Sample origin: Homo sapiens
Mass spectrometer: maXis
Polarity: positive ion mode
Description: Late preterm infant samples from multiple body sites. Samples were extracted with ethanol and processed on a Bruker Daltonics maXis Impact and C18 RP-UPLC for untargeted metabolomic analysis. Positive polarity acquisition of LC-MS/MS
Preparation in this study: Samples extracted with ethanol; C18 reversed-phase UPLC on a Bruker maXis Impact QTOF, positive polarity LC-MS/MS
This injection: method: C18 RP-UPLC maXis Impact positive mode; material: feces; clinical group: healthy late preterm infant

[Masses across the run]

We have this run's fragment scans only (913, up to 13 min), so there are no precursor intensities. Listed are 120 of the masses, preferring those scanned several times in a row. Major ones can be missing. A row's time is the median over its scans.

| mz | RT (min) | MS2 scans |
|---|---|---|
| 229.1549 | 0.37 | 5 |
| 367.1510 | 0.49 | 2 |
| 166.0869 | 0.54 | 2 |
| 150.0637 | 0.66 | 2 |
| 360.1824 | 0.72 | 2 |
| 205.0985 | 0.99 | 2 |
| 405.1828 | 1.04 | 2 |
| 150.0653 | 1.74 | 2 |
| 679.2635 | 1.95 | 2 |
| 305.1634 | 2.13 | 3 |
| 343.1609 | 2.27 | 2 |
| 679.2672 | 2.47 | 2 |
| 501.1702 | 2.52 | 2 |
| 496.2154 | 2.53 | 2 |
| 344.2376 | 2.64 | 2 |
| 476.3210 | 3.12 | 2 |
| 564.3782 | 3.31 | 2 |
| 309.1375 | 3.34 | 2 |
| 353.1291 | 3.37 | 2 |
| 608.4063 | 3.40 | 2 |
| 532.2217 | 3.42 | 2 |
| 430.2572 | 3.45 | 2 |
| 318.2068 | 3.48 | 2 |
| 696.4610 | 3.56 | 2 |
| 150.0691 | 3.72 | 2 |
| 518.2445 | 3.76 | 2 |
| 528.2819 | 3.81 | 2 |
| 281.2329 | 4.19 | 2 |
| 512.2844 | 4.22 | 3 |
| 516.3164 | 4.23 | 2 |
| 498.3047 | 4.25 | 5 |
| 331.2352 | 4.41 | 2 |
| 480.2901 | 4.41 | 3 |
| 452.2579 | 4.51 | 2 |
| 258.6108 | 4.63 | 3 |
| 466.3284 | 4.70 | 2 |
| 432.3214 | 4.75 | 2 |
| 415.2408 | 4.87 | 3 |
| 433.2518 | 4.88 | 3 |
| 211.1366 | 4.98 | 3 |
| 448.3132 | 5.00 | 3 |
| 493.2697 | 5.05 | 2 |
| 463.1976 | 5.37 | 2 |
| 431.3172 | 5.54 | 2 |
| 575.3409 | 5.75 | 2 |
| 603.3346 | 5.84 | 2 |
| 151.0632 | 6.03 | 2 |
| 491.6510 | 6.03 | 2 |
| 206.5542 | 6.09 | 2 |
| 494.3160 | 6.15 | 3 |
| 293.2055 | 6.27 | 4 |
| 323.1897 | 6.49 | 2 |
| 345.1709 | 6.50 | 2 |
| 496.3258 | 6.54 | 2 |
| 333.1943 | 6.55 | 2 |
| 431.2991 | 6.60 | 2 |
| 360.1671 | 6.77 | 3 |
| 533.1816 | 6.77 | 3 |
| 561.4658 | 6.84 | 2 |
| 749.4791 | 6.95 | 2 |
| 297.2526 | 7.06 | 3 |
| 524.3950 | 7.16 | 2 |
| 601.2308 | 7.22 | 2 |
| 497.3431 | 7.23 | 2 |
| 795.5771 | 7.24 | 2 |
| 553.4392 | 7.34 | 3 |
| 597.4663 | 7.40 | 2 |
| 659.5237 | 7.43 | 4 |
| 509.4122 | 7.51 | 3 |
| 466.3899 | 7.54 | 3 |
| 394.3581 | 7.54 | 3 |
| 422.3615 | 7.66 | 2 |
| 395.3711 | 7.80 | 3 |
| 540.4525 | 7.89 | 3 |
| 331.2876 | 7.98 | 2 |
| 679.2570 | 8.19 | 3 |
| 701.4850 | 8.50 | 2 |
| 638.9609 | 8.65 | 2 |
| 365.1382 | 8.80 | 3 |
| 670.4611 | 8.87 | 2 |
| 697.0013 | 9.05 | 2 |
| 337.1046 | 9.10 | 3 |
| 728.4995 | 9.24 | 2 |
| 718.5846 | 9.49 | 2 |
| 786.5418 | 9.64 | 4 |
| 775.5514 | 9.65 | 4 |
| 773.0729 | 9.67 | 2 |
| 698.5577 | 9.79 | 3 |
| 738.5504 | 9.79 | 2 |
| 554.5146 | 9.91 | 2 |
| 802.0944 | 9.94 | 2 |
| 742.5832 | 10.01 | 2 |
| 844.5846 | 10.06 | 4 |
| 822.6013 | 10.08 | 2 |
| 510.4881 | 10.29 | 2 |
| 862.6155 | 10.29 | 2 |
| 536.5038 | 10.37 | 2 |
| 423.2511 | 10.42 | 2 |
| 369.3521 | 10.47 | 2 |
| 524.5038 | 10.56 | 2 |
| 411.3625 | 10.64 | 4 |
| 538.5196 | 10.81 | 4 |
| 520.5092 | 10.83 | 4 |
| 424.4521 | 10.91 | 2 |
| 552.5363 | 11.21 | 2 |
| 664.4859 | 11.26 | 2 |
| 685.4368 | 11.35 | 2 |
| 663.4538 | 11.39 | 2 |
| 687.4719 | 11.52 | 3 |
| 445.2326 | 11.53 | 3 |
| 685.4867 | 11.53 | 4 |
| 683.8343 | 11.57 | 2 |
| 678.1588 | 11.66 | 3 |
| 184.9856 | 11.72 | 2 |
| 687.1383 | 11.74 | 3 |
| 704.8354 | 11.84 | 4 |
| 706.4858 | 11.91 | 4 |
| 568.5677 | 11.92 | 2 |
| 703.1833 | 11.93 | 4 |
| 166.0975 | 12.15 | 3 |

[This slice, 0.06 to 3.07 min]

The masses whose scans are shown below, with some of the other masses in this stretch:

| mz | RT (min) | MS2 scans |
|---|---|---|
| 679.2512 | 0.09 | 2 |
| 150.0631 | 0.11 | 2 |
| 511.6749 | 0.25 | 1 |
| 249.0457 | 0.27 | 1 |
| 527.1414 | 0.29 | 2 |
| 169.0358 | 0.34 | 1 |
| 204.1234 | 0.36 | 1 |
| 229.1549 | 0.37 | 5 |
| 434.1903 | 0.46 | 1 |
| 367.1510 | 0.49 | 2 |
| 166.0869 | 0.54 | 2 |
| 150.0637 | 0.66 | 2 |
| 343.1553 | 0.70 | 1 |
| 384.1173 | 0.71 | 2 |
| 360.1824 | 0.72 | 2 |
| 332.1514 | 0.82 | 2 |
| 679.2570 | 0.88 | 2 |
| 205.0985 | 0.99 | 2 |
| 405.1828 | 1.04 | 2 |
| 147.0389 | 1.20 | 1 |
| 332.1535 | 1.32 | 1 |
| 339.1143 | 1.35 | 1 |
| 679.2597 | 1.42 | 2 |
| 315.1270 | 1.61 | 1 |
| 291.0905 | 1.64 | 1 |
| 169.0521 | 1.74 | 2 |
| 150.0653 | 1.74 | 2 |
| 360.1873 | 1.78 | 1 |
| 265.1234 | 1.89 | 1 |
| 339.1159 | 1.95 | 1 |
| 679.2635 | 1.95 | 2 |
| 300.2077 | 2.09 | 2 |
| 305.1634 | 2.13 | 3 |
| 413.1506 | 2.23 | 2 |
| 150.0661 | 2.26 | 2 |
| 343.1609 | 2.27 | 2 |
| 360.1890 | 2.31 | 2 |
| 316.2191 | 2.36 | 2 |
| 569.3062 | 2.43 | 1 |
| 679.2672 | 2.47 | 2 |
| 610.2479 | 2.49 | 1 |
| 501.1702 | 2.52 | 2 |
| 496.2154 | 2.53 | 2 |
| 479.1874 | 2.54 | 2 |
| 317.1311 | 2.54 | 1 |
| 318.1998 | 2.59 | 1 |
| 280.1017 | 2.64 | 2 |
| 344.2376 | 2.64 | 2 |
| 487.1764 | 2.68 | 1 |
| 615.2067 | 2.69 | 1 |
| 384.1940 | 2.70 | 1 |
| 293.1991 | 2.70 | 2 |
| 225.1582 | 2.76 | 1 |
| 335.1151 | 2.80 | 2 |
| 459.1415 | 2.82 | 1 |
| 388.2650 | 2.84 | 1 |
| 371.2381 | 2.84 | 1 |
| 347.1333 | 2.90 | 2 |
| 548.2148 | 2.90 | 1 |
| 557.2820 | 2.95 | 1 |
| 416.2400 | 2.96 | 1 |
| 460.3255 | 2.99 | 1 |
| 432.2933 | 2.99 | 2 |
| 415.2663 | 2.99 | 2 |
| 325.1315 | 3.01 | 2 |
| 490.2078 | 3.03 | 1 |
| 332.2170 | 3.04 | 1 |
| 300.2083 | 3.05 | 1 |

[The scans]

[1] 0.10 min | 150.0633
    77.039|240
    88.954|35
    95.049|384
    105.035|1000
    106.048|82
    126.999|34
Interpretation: The ion is C9H9O2+. What was isolated is the M+1 isotope of that ion.

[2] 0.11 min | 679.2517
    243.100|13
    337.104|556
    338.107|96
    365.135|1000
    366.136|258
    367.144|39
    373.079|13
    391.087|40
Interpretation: Ranked ion formulas (unconfirmed): C33H44O13P+ 0.27.

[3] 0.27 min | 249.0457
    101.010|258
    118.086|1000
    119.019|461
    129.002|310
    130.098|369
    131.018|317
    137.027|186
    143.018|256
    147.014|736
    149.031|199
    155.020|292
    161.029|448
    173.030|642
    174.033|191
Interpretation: No annotation.

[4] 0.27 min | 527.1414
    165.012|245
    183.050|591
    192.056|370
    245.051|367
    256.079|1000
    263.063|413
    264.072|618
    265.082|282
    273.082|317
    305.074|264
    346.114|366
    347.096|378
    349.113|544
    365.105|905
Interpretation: The ion at 264.072 would be the monomer if this is a proton-bound dimer. Ranked ion formulas (unconfirmed): C20H29N2NaO11P+ 0.09.

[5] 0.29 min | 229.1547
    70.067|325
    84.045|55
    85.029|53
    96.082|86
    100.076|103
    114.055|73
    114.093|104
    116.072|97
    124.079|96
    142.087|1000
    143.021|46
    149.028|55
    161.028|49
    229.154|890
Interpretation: Tentatively Tmap, CC(C(=O)N1CCCC1C(=O)[O-])[N+](C)(C)C (C11H21N2O3, [M]+). This scan alone may not settle the call. Estimated probability 0.59.
Possible structures (probability):
Tmap, CC(C(=O)N1CCCC1C(=O)[O-])[N+](C)(C)C as [M]+ (0.59)
C[N+](C)(C)CCC(=O)N1CCCC1C(=O)O as [M]+ (in silico) (0.03)
none of these (0.38)
Peak formulas, by exact mass:
84.045 C4H6NO+
85.029 C4H5O2+
100.076 C5H10NO+
114.055 C5H8NO2+
142.087 C7H12NO2+ (C4H9NO lost)
229.154 C11H21N2O3+ (precursor)

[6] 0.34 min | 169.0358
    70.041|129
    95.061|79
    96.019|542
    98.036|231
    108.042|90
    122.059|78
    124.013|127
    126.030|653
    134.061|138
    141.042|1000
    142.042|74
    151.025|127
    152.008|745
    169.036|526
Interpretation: Likely Uric acid, O=c1[nH]c(=O)c2[nH]c(O)nc2[nH]1 (C5H4N4O3, [M+H]+). Estimated probability 0.84. Class: Imidazopyrimidines.
Possible structures for C5H4N4O3 [M+H]+ (probability):
Uric acid, O=c1[nH]c(=O)c2[nH]c(O)nc2[nH]1 (0.84)
2,4-dihydro-1H-pyrazolo[4,3-d]pyrimidine-3,5,7-trione, O=c1[nH]c(=O)c2[nH][nH]c(=O)c2[nH]1 (0.04)
none of these (0.12)
Peak formulas, by exact mass:
96.019 C3H2N3O+ (C2H3NO2 lost)
98.036 C3H4N3O+ (C2HNO2 lost)
126.030 C4H4N3O2+ (HNCO lost)
141.042 C4H5N4O2+ (CO lost)
151.025 C5H3N4O2+ (H2O lost)
169.036 C5H5N4O3+ (precursor)

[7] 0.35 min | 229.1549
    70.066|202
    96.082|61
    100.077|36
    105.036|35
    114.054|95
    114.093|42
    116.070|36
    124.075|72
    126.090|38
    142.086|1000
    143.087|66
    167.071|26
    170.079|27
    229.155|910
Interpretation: Tentatively Tmap, CC(C(=O)N1CCCC1C(=O)[O-])[N+](C)(C)C (C11H21N2O3, [M]+). Estimated probability 0.66.
Possible structures (probability):
Tmap, CC(C(=O)N1CCCC1C(=O)[O-])[N+](C)(C)C as [M]+ (0.66)
C[N+](C)(C)CCC(=O)N1CCCC1C(=O)O as [M]+ (in silico) (0.03)
none of these (0.31)
Peak formulas, by exact mass:
70.066 C4H8N+
114.054 C5H8NO2+
124.075 C7H10NO+
142.086 C7H12NO2+ (C4H9NO lost)
229.155 C11H21N2O3+ (precursor)

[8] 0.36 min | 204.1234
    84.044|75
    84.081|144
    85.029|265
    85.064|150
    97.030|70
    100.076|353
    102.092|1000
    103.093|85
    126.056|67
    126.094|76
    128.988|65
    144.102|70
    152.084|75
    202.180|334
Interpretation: The ion is C9H18NO4+. This scan alone may not settle the call. Estimated probability 0.97.
Peak formulas, by exact mass:
84.044 C4H6NO+
84.081 C5H10N+
85.029 C4H5O2+
100.076 C5H10NO+
102.092 C5H12NO+
126.056 C6H8NO2+
144.102 C7H14NO2+ (C2H4O2 lost)

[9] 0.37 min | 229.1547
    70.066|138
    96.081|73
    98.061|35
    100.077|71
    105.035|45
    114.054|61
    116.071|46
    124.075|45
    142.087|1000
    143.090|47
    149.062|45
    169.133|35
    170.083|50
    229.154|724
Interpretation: Tentatively Tmap, CC(C(=O)N1CCCC1C(=O)[O-])[N+](C)(C)C (C11H21N2O3, [M]+). Estimated probability 0.66.
Possible structures (probability):
Tmap, CC(C(=O)N1CCCC1C(=O)[O-])[N+](C)(C)C as [M]+ (0.66)
C[N+](C)(C)CCC(=O)N1CCCC1C(=O)O as [M]+ (in silico) (0.03)
none of these (0.31)
Peak formulas, by exact mass:
70.066 C4H8N+
96.081 C6H10N+
100.077 C5H10NO+
114.054 C5H8NO2+
116.071 C5H10NO2+
124.075 C7H10NO+
142.087 C7H12NO2+ (C4H9NO lost)
229.154 C11H21N2O3+ (precursor)

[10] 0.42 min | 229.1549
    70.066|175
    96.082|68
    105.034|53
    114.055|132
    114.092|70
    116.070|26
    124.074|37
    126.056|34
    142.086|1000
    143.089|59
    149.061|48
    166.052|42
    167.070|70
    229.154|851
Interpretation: Tentatively Tmap, CC(C(=O)N1CCCC1C(=O)[O-])[N+](C)(C)C (C11H21N2O3, [M]+). Estimated probability 0.66.
Possible structures (probability):
Tmap, CC(C(=O)N1CCCC1C(=O)[O-])[N+](C)(C)C as [M]+ (0.66)
C[N+](C)(C)CCC(=O)N1CCCC1C(=O)O as [M]+ (in silico) (0.03)
none of these (0.31)
Peak formulas, by exact mass:
70.066 C4H8N+
96.082 C6H10N+
105.034 C7H5O+
114.055 C5H8NO2+
114.092 C6H12NO+
142.086 C7H12NO2+ (C4H9NO lost)
229.154 C11H21N2O3+ (precursor)

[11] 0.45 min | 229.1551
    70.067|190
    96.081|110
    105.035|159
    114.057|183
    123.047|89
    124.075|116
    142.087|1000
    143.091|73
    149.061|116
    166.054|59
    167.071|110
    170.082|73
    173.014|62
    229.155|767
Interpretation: Tentatively Tmap, CC(C(=O)N1CCCC1C(=O)[O-])[N+](C)(C)C (C11H21N2O3, [M]+). This scan alone may not settle the call. Estimated probability 0.63.
Possible structures for C11H20N2O3 [M]+ (probability):
Tmap, CC(C(=O)N1CCCC1C(=O)[O-])[N+](C)(C)C (0.63)
none of these (0.37)
Peak formulas, by exact mass:
96.081 C6H10N+
124.075 C7H10NO+
142.087 C7H12NO2+ (C4H9NO lost)
170.082 C8H12NO3+ (C3H9N lost)
229.155 C11H21N2O3+ (precursor)

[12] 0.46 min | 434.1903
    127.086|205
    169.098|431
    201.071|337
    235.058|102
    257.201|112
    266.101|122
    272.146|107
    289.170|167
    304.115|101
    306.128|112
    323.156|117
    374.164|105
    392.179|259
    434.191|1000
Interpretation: Ion C17H32N5O4S2+, likely [M+H]+ of C17H31N5O4S2; structure open. Estimated probability 0.82.
Peak formulas, by exact mass:
127.086 C6H11N2O+
289.170 C12H25N4O2S+
304.115 C12H22N3O2S2+
306.128 C15H20N3O2S+
323.156 C12H27N4O2S2+
392.179 C15H30N5O3S2+ (C2H2O lost)
434.191 C17H32N5O4S2+ (precursor)

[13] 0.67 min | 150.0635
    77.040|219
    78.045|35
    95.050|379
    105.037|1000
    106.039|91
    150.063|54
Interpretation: Best ion formula, uncertain: C9H9O2+. What was isolated is the M+1 isotope of that ion.

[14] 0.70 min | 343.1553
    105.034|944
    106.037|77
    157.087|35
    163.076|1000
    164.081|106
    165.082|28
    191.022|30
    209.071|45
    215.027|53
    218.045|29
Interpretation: Tentatively Di(propylene glycol) dibenzoate, CC(COCC(C)OC(=O)c1ccccc1)OC(=O)c1ccccc1 (C20H22O5, [M+H]+). Estimated probability 0.60. Class: Benzene and substituted derivatives.
Possible structures for C20H22O5 [M+H]+ (probability):
Di(propylene glycol) dibenzoate, CC(COCC(C)OC(=O)c1ccccc1)OC(=O)c1ccccc1 (0.60)
2-(2-benzoyloxypropoxy)propyl benzoate, CC(COC(=O)c1ccccc1)OCC(C)OC(=O)c1ccccc1 (0.11)
3-(3-benzoyloxypropoxy)propyl benzoate, O=C(OCCCOCCCOC(=O)c1ccccc1)c1ccccc1 (0.10)
2-(1-benzoyloxypropan-2-yloxy)propyl benzoate, CC(COC(=O)c1ccccc1)OC(C)COC(=O)c1ccccc1 (0.09)
none of these (0.10)
Peak formulas, by exact mass:
105.034 C7H5O+
163.076 C10H11O2+

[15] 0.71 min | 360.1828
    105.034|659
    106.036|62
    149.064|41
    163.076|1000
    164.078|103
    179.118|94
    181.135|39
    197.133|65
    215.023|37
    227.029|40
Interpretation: Elutes with scan 14, and together they fit one molecule, C20H22O5, as [M+H]+ there and [M+NH4]+ here. Tentatively Di(propylene glycol) dibenzoate, CC(COCC(C)OC(=O)c1ccccc1)OC(=O)c1ccccc1 (C20H22O5, [M+NH4]+). Estimated probability 0.62. Class: Benzene and substituted derivatives.
Possible structures for C20H22O5 [M+NH4]+ (probability):
Di(propylene glycol) dibenzoate, CC(COCC(C)OC(=O)c1ccccc1)OC(=O)c1ccccc1 (0.62)
2-(2-benzoyloxypropoxy)propyl benzoate, CC(COC(=O)c1ccccc1)OCC(C)OC(=O)c1ccccc1 (0.14)
2-(1-benzoyloxypropan-2-yloxy)propyl benzoate, CC(COC(=O)c1ccccc1)OC(C)COC(=O)c1ccccc1 (0.06)
3-(3-benzoyloxypropoxy)propyl benzoate, O=C(OCCCOCCCOC(=O)c1ccccc1)c1ccccc1 (0.04)
none of these (0.14)
Peak formulas, by exact mass:
105.034 C7H5O+
163.076 C10H11O2+
197.133 C15H17+

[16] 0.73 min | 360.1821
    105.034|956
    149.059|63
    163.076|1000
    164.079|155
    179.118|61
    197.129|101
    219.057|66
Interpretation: Elutes with scan 14, and together they fit one molecule, C20H22O5, as [M+H]+ there and [M+NH4]+ here. Tentatively Di(propylene glycol) dibenzoate, CC(COCC(C)OC(=O)c1ccccc1)OC(=O)c1ccccc1 (C20H22O5, [M+NH4]+). Estimated probability 0.62.
Possible structures for C20H22O5 [M+NH4]+ (probability):
Di(propylene glycol) dibenzoate, CC(COCC(C)OC(=O)c1ccccc1)OC(=O)c1ccccc1 (0.62)
2-(2-benzoyloxypropoxy)propyl benzoate, CC(COC(=O)c1ccccc1)OCC(C)OC(=O)c1ccccc1 (0.14)
2-(1-benzoyloxypropan-2-yloxy)propyl benzoate, CC(COC(=O)c1ccccc1)OC(C)COC(=O)c1ccccc1 (0.06)
3-(3-benzoyloxypropoxy)propyl benzoate, O=C(OCCCOCCCOC(=O)c1ccccc1)c1ccccc1 (0.04)
none of these (0.14)
Peak formulas, by exact mass:
105.034 C7H5O+
149.059 C9H9O2+
163.076 C10H11O2+

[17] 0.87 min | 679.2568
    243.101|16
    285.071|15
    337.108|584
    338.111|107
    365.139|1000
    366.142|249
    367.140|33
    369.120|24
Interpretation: Ranked ion formulas (unconfirmed): C31H44NaO15+ 0.16.

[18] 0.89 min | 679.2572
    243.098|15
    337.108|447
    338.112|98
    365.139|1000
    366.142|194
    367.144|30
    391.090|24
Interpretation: Ranked ion formulas (unconfirmed): C31H44NaO15+ 0.48.

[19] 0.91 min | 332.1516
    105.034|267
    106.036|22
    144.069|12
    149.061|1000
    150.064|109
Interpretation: Best ion formula, uncertain: C18H22NO5+. Another ion of the same compound would help confirm this. Estimated probability 0.55.
Peak formulas, by exact mass:
105.034 C7H5O+
149.061 C9H9O2+

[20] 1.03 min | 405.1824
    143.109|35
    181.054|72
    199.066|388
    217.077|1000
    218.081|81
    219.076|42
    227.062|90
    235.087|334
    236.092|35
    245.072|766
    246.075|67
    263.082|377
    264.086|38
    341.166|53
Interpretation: Ranked ion formulas (unconfirmed): C21H26FN2O5+ 0.10.

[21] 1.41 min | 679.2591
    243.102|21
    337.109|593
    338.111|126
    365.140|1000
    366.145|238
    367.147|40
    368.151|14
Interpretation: Ranked ion formulas (unconfirmed): C33H43O15+ 0.75. The first would be C33H42O15 as [M+H]+. Assuming C33H43O15+: peaks explained: 365.140 C22H21O5+, 337.109 C20H17O5+.

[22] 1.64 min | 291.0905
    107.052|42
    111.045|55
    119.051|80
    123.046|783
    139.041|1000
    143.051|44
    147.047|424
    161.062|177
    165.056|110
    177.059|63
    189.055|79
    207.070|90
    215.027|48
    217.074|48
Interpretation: Ranked ion formulas (unconfirmed): C13H15N4O2S+ 0.12.

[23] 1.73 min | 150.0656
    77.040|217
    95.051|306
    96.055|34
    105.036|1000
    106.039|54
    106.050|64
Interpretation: Ion C7H8N3O+, likely [M+H]+ of C7H7N3O; structure open. Some main peaks are unassigned, so the spectrum may be mixed.

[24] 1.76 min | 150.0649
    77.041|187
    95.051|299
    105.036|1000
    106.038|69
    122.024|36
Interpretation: Ion C7H8N3O+, likely [M+H]+ of C7H7N3O; structure open. Some main peaks are unassigned, so the spectrum may be mixed.

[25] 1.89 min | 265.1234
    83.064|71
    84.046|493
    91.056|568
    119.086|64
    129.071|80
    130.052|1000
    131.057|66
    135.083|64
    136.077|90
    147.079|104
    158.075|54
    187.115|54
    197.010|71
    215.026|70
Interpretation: Fragments with one fitting formula: 129.071 C10H9+, 119.086 C9H11+.

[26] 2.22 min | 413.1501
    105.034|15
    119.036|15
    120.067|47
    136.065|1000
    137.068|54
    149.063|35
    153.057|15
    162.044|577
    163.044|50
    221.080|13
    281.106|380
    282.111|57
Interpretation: Reads as metal adduct ion. Estimated probability 0.58.

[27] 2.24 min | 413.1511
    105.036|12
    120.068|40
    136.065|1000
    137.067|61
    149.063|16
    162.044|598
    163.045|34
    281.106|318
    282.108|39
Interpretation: Reads as metal adduct ion. Estimated probability 0.58.

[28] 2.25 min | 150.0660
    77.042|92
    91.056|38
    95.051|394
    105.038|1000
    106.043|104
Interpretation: Ion C7H8N3O+, likely [M+H]+ of C7H7N3O; structure open. Some main peaks are unassigned, so the spectrum may be mixed.

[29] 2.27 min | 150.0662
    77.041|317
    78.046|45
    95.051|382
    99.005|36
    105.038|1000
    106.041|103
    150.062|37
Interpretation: Ion C7H8N3O+, likely [M+H]+ of C7H7N3O; structure open. Some main peaks are unassigned, so the spectrum may be mixed.

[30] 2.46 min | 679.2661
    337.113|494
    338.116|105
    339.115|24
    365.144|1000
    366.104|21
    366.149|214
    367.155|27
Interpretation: Ranked ion formulas (unconfirmed): C27H43N4O16+ 0.10.

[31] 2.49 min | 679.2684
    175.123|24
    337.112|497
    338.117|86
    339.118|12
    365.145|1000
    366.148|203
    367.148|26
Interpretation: Ranked ion formulas (unconfirmed): C27H43N4O16+ 0.59. The first would be C27H42N4O16 as [M+H]+.

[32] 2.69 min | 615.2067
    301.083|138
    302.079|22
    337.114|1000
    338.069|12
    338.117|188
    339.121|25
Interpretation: Ranked ion formulas (unconfirmed): C29H36NaO13+ 0.11.

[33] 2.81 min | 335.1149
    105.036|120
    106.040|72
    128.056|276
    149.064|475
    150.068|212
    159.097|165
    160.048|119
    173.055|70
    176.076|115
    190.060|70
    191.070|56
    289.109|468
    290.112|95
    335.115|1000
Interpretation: Neutral losses: CH2O2 to 289.109. Fragments with one fitting formula: 106.040 C5H4N3+.

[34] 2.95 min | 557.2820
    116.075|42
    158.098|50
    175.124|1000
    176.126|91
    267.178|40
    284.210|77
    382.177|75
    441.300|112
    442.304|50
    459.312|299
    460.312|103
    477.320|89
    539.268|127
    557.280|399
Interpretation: Best ion formula, uncertain: C29H41N4O5S+.

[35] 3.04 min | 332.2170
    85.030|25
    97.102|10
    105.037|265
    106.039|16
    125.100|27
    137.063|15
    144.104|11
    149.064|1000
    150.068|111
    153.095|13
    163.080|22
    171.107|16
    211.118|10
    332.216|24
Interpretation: The ion is C15H30N3O5+. This scan alone may not settle the call. Some main peaks are unassigned, so the spectrum may be mixed.

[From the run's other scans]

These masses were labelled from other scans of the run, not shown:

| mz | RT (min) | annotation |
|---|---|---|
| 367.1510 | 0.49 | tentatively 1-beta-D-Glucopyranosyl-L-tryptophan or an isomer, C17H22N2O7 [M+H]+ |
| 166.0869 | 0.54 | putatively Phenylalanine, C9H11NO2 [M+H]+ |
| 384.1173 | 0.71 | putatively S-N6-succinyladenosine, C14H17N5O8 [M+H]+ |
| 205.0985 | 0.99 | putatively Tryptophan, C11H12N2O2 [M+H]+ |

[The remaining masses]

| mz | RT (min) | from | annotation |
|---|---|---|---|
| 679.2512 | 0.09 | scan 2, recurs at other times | unknown (perhaps background, or a peak's tail) |
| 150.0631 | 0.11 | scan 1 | perhaps an isotope peak of C9H9O2+ |
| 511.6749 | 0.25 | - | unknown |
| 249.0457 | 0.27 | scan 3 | unknown |
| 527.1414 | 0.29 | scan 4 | unknown |
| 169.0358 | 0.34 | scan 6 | likely Uric acid, C5H4N4O3 [M+H]+ |
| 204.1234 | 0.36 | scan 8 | probably C9H18NO4+ |
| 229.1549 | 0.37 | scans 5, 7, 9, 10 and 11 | tentatively Tmap, C11H21N2O3 [M]+ |
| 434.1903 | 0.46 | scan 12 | probably C17H31N5O4S2 [M+H]+ |
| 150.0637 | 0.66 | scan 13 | perhaps an isotope peak of C9H9O2+ |
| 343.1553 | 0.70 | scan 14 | tentatively Di(propylene glycol) dibenzoate, C20H22O5 [M+H]+, usually a lab contaminant |
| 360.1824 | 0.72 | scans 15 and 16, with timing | probably [M+NH4]+ of the molecule that gives 343.1553 (tentatively Di(propylene glycol) dibenzoate), usually a lab contaminant |
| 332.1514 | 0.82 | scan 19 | tentatively C18H22NO5+ |
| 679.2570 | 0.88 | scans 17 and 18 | unknown |
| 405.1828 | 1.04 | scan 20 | unknown |
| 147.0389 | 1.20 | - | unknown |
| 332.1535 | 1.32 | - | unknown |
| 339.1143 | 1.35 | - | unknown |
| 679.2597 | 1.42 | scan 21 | unknown |
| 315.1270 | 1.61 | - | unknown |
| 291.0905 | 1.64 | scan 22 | unknown |
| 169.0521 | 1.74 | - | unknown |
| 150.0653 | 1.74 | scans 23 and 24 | probably C7H7N3O [M+H]+ (the spectrum may be mixed) |
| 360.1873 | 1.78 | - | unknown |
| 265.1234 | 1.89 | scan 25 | unknown |
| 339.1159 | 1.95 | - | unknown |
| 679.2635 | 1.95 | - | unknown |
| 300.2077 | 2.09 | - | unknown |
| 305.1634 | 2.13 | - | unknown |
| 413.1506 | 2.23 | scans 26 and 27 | probably a metal adduct ion |
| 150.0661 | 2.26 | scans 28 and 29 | probably C7H7N3O [M+H]+ (the spectrum may be mixed) |
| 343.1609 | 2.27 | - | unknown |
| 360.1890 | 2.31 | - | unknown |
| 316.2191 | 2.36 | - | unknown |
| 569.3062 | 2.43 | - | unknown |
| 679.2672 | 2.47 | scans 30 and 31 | unknown |
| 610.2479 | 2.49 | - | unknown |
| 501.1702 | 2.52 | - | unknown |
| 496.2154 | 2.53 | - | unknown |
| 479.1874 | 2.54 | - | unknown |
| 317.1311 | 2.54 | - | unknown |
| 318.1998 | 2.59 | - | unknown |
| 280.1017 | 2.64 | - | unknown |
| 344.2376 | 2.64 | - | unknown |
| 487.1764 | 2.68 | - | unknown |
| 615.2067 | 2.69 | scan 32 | unknown |
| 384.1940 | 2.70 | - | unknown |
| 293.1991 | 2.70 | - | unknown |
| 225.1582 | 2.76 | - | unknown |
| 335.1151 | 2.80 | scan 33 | unknown |
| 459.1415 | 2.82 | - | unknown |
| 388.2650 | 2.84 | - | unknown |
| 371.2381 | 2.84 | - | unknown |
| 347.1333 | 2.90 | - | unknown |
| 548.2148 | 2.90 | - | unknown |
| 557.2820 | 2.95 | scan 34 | tentatively C29H41N4O5S+ |
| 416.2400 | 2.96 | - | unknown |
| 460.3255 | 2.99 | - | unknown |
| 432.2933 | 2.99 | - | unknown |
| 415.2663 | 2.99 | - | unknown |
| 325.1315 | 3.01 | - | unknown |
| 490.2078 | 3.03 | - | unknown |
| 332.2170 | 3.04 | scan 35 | probably C15H30N3O5+ (the spectrum may be mixed) |
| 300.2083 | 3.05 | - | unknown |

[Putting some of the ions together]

- At 0.70 min, 2 masses probably come from one molecule, tentatively Di(propylene glycol) dibenzoate (C20H22O5), usually a lab contaminant: 343.1553 [M+H]+ and 360.1824 [M+NH4]+.